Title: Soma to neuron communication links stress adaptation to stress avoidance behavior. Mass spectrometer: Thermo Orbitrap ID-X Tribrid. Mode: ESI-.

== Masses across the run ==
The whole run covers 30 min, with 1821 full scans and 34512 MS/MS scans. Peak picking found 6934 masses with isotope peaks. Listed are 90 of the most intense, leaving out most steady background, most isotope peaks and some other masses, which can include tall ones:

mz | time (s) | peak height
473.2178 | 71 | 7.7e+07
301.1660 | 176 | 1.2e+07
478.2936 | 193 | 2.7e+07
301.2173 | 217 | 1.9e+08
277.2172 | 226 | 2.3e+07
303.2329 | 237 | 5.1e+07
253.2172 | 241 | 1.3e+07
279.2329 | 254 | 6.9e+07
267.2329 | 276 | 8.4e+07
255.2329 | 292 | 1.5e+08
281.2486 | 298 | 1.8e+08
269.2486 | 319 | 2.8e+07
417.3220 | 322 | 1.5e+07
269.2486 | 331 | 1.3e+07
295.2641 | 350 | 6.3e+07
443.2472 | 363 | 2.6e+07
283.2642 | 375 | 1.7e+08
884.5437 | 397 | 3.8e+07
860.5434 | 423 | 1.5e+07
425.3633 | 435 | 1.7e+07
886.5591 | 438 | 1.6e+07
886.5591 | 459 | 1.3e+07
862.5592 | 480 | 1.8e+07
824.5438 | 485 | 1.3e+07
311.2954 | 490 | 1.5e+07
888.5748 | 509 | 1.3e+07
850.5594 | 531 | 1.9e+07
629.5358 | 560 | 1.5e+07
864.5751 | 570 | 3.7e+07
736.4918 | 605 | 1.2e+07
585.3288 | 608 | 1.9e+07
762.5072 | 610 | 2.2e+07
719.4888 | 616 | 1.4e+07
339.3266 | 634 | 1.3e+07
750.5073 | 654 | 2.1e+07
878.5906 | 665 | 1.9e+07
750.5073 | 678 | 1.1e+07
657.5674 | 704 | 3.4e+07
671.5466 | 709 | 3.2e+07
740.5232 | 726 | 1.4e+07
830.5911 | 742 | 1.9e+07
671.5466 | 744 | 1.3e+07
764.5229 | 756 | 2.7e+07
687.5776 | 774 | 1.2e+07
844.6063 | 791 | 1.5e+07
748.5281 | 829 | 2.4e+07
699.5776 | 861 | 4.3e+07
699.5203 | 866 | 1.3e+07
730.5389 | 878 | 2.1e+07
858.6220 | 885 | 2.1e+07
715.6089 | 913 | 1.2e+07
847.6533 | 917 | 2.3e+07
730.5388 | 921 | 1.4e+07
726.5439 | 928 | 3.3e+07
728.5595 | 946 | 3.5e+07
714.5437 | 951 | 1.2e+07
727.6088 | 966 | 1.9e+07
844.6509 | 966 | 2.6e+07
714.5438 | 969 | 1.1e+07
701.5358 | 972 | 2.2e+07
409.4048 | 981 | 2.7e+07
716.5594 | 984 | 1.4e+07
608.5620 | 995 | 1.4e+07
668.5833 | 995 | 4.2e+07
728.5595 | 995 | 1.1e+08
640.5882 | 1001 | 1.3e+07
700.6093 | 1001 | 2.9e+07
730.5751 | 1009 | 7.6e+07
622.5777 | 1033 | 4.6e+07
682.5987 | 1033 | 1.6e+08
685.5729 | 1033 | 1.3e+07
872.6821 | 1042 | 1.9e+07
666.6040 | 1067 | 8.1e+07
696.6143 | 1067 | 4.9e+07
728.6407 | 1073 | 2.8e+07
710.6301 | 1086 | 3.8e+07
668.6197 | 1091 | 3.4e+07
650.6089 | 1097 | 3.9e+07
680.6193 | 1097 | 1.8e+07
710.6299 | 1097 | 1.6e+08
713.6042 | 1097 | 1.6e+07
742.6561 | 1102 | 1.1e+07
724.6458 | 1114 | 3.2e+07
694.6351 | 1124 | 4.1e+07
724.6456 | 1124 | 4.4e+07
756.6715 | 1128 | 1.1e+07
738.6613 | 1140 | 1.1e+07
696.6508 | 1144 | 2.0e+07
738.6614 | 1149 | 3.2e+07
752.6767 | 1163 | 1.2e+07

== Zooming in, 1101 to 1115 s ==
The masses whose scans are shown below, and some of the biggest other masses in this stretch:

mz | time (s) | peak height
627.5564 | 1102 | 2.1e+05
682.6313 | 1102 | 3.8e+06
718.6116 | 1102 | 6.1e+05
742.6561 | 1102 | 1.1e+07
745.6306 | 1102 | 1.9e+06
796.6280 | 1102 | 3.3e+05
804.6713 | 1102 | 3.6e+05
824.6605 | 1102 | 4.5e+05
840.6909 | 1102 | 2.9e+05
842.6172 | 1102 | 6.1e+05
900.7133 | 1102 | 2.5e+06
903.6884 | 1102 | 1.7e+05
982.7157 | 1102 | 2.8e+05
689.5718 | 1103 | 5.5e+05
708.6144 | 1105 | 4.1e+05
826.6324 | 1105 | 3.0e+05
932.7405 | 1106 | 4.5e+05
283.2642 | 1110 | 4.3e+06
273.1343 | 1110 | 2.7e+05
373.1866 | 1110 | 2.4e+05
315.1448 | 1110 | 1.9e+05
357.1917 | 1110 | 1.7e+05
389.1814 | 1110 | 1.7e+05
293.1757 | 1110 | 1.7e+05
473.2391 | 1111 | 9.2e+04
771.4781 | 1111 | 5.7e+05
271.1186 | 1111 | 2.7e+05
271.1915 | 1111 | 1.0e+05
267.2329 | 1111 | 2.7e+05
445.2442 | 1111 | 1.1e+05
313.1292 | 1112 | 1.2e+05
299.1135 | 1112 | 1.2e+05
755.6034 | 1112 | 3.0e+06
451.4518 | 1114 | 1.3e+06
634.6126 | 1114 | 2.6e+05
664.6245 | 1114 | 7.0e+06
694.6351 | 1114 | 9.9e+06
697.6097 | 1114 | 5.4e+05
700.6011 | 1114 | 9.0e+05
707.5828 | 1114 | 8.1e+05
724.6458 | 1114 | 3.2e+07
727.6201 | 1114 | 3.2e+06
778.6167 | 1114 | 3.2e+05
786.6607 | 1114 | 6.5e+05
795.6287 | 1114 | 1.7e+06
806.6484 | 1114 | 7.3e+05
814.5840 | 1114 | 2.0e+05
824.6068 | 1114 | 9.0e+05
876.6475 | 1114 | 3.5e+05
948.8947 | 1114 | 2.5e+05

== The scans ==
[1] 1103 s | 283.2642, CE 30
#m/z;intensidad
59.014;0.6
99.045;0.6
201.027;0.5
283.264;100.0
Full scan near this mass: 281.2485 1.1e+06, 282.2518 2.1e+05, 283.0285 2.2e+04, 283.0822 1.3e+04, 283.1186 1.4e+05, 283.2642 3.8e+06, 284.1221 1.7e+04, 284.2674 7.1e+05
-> Tentative composition C18H35O2-.
Annotated peaks: 283.264: precursor | 99.045: C5H7O2- | 59.014: C2H3O2-
Structure candidates for C18H36O2 [M-H]-, most likely first: Palmityl acetate, CCCCCCCCCCCCCCCCOC(C)=O, p=0.25 | other, p=0.75

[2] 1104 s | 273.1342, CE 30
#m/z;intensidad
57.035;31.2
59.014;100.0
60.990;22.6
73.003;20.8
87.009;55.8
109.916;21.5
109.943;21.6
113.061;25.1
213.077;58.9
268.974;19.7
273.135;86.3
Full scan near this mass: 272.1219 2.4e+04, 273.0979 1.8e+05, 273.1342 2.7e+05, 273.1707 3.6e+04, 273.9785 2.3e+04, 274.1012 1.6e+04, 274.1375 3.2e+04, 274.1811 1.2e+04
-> Composition C13H21O6-; not identified further.
Annotated peaks: 273.135: precursor | 213.077: C10H13O5- loss of C3H8O | 113.061: C6H9O2- | 87.009: C3H3O3- | 59.014: C2H3O2- | 57.035: C3H5O-

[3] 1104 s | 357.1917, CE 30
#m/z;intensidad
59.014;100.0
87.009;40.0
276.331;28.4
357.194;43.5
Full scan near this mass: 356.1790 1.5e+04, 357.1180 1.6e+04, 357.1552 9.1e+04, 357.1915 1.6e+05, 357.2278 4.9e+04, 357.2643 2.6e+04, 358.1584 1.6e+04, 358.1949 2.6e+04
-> Composition C18H29O7-; not identified further.
Annotated peaks: 357.194: precursor | 87.009: C3H3O3- | 59.014: C2H3O2-

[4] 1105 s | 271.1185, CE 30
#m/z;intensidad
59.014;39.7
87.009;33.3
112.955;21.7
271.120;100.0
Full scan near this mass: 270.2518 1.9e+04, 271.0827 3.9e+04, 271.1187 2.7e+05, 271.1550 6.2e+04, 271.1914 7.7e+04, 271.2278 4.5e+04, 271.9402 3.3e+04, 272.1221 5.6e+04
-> Tentative composition C13H19O6-.
Annotated peaks: 271.120: precursor | 87.009: C3H3O3- | 59.014: C2H3O2-

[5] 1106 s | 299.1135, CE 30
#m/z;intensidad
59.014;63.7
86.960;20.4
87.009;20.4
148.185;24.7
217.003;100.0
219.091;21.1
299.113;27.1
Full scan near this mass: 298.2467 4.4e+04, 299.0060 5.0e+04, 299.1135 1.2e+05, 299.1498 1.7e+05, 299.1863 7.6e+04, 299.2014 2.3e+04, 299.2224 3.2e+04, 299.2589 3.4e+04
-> Tentative composition C14H19O7-. A better scan would help confirm this. The spectrum may be mixed.

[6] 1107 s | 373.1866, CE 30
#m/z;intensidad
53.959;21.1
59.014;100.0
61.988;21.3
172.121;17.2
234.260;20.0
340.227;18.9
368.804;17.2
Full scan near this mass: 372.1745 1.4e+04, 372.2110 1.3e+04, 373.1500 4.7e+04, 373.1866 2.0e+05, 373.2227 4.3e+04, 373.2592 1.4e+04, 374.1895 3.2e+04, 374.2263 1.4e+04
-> Tentative composition C18H29O8-. A better scan would help confirm this. Some main peaks are unassigned, so the spectrum may be mixed.

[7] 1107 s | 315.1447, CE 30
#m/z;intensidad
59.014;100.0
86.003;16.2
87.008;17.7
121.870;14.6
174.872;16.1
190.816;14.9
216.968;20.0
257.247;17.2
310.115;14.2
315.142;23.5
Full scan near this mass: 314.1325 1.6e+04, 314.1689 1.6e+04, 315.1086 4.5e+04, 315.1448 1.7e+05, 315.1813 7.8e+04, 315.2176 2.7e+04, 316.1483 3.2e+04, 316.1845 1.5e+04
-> Composition C15H23O7-; not identified further. A better scan would help confirm this.
Annotated peaks: 315.142: precursor | 87.008: C3H3O3- | 59.014: C2H3O2-

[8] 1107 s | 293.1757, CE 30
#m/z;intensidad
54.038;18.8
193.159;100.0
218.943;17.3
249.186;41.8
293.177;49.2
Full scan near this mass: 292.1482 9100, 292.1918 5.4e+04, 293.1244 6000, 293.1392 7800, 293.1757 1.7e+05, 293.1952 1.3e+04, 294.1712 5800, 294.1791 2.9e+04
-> Ion C17H25O4-, likely [M-H]- of C17H26O4; structure open.
Annotated peaks: 293.177: precursor | 249.186: C16H25O2- loss of CO2 | 193.159: C13H21O-

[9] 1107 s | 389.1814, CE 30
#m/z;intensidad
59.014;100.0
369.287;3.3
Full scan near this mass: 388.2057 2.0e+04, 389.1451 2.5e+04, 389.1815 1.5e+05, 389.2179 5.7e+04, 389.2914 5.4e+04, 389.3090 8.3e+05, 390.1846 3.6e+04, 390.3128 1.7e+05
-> Tentative composition C18H29O9-. The spectrum may be mixed.
Annotated peaks: 59.014: C2H3O2-

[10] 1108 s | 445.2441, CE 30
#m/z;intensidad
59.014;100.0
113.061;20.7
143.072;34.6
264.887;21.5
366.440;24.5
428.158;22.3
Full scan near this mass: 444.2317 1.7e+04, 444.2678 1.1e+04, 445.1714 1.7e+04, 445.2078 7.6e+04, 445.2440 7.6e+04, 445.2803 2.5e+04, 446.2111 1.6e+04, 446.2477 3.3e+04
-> Tentative composition C22H37O9-. A better scan would help confirm this. The spectrum may be mixed.
Annotated peaks: 143.072: C7H11O3- | 113.061: C6H9O2- | 59.014: C2H3O2-

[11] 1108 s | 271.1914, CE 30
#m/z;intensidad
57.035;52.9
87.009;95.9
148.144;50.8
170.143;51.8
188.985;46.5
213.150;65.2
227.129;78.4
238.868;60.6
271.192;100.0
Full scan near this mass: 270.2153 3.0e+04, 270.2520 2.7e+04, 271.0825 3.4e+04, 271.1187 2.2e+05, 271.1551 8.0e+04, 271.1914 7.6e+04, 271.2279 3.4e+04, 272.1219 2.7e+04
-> Tentative composition C15H27O4-. The spectrum may be mixed.
Annotated peaks: 271.192: precursor | 227.129: C12H19O4- loss of C3H8 | 213.150: C12H21O3- loss of C3H6O | 87.009: C3H3O3- | 57.035: C3H5O-

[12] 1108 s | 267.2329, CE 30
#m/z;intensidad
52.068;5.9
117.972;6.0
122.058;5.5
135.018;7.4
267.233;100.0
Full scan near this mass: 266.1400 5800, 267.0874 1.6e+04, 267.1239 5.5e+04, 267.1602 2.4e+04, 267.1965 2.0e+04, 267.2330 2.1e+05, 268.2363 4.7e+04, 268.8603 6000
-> Tentative composition C17H31O2-. May be an in-source fragment.

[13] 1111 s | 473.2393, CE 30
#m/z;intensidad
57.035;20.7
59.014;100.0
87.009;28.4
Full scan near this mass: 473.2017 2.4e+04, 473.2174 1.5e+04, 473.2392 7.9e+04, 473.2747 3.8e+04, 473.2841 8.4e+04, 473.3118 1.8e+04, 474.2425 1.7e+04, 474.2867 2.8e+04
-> Tentative composition C23H37O10-. This ion alone may not settle the call. The spectrum may be mixed.
Annotated peaks: 87.009: C3H3O3- | 59.014: C2H3O2- | 57.035: C3H5O-

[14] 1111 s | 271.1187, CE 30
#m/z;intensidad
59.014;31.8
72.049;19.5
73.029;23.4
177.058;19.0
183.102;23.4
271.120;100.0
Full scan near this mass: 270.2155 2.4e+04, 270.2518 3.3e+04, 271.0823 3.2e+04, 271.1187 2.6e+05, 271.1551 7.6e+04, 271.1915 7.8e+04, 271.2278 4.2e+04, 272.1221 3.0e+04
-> Tentative composition C13H19O6-.
Annotated peaks: 271.120: precursor | 183.102: C10H15O3- loss of C3H4O3 | 73.029: C3H5O2- | 59.014: C2H3O2-

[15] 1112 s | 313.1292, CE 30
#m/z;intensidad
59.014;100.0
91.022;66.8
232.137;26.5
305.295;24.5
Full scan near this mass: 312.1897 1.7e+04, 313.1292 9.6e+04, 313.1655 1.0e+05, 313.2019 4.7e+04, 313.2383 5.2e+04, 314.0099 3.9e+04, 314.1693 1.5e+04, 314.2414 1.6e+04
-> Composition C15H21O7-; not identified further. This ion alone may not settle the call. The spectrum may be mixed.

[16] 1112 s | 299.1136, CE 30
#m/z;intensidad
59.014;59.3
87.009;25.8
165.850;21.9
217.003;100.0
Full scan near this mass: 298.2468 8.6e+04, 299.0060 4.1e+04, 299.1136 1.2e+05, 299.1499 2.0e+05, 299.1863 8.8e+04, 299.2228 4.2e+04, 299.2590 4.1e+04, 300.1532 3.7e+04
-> Tentative composition C14H19O7-. A better scan would help confirm this. The spectrum may be mixed.

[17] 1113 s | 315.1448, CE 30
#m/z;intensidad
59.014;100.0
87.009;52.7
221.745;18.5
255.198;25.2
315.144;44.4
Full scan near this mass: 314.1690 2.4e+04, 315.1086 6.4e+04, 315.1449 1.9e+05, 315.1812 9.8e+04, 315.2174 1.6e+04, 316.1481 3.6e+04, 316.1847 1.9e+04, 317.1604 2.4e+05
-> Tentative composition C15H23O7-.
Annotated peaks: 315.144: precursor | 87.009: C3H3O3- | 59.014: C2H3O2-

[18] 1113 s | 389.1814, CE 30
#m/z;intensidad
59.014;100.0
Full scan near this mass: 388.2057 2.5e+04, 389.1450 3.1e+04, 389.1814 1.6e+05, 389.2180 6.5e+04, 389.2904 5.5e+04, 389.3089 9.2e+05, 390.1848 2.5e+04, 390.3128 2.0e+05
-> Tentative composition C18H29O9-. The spectrum may be mixed.
Annotated peaks: 59.014: C2H3O2-

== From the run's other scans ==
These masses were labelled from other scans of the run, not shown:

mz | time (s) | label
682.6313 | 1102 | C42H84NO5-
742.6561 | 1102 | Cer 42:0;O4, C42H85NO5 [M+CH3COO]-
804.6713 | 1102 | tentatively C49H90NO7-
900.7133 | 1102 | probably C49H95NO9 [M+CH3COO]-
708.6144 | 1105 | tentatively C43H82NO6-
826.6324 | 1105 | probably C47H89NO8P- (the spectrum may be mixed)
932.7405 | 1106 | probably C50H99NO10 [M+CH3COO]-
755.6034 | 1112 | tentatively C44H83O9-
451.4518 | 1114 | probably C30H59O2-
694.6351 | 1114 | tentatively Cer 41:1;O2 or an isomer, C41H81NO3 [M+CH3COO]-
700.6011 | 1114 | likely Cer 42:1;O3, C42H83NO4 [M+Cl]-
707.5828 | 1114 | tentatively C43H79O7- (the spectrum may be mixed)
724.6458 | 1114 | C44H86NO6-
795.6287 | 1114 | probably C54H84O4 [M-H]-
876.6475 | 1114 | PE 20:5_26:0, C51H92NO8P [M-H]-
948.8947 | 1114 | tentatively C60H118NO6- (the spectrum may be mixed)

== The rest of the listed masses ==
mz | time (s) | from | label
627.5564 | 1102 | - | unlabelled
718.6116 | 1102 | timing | probably [M+Cl]- of the molecule that gives 742.6561 (Cer 42:0;O4)
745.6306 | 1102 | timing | probably [M+NO3]- of the molecule that gives 742.6561 (Cer 42:0;O4)
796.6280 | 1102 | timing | probably [M+CF3COO]- of the molecule that gives 742.6561 (Cer 42:0;O4)
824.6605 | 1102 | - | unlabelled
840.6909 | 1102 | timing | probably [M-H]- of the molecule that gives 900.7133 (C49H95NO9)
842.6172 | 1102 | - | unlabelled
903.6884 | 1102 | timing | probably [M+NO3]- of the molecule that gives 900.7133 (C49H95NO9)
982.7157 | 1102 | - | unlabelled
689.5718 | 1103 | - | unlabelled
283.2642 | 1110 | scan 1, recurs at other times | tentatively C18H35O2- (perhaps background, or a peak's tail)
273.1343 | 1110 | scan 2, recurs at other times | C13H21O6- (perhaps background, or a peak's tail)
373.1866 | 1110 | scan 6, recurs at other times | tentatively C18H29O8- (the spectrum may be mixed) (perhaps background, or a peak's tail)
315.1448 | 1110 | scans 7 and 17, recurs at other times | probably C15H23O7- (perhaps background, or a peak's tail)
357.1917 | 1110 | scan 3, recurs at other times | C18H29O7- (perhaps background, or a peak's tail)
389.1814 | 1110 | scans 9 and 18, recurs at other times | tentatively C18H29O9- (the spectrum may be mixed) (perhaps background, or a peak's tail)
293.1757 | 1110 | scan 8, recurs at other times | probably C17H26O4 [M-H]- (perhaps background, or a peak's tail)
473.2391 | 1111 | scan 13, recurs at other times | tentatively C23H37O10- (the spectrum may be mixed) (perhaps background, or a peak's tail)
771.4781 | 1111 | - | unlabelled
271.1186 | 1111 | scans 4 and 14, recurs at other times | tentatively C13H19O6- (perhaps background, or a peak's tail)
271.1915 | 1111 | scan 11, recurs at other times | tentatively C15H27O4- (the spectrum may be mixed) (perhaps background, or a peak's tail)
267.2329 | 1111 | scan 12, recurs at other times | tentatively C17H31O2- (perhaps background, or a peak's tail)
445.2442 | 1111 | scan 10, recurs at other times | tentatively C22H37O9- (the spectrum may be mixed) (perhaps background, or a peak's tail)
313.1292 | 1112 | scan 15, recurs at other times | probably C15H21O7- (the spectrum may be mixed) (perhaps background, or a peak's tail)
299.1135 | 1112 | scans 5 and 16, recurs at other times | tentatively C14H19O7- (the spectrum may be mixed) (perhaps background, or a peak's tail)
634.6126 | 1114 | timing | probably [M-H]- of the molecule that gives 694.6351 (tentatively Cer 41:1;O2 or an isomer)
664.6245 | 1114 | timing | probably [M-H]- of the molecule that gives 700.6011 (likely Cer 42:1;O3)
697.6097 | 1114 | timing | probably [M+NO3]- of the molecule that gives 694.6351 (tentatively Cer 41:1;O2 or an isomer)
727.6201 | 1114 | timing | probably [M+NO3]- of the molecule that gives 700.6011 (likely Cer 42:1;O3)
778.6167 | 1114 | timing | probably [M+CF3COO]- of the molecule that gives 700.6011 (likely Cer 42:1;O3)
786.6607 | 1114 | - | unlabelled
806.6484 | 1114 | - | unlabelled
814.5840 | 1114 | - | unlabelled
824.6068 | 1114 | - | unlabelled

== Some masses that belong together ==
- At 1102 s, 4 masses probably come from one molecule, Cer 42:0;O4 (C42H85NO5): 742.6561 [M+CH3COO]-, 718.6116 [M+Cl]-, 745.6306 [M+NO3]- and 796.6280 [M+CF3COO]-.
- At 1102 s, 3 masses probably come from one molecule, C49H95NO9: 900.7133 [M+CH3COO]-, 840.6909 [M-H]- and 903.6884 [M+NO3]-.
- At 1114 s, 4 masses probably come from one molecule, likely Cer 42:1;O3 (C42H83NO4): 700.6011 [M+Cl]-, 664.6245 [M-H]-, 727.6201 [M+NO3]- and 778.6167 [M+CF3COO]-.
- At 1114 s, 3 masses probably come from one molecule, tentatively Cer 41:1;O2 or an isomer (C41H81NO3): 694.6351 [M+CH3COO]-, 634.6126 [M-H]- and 697.6097 [M+NO3]-.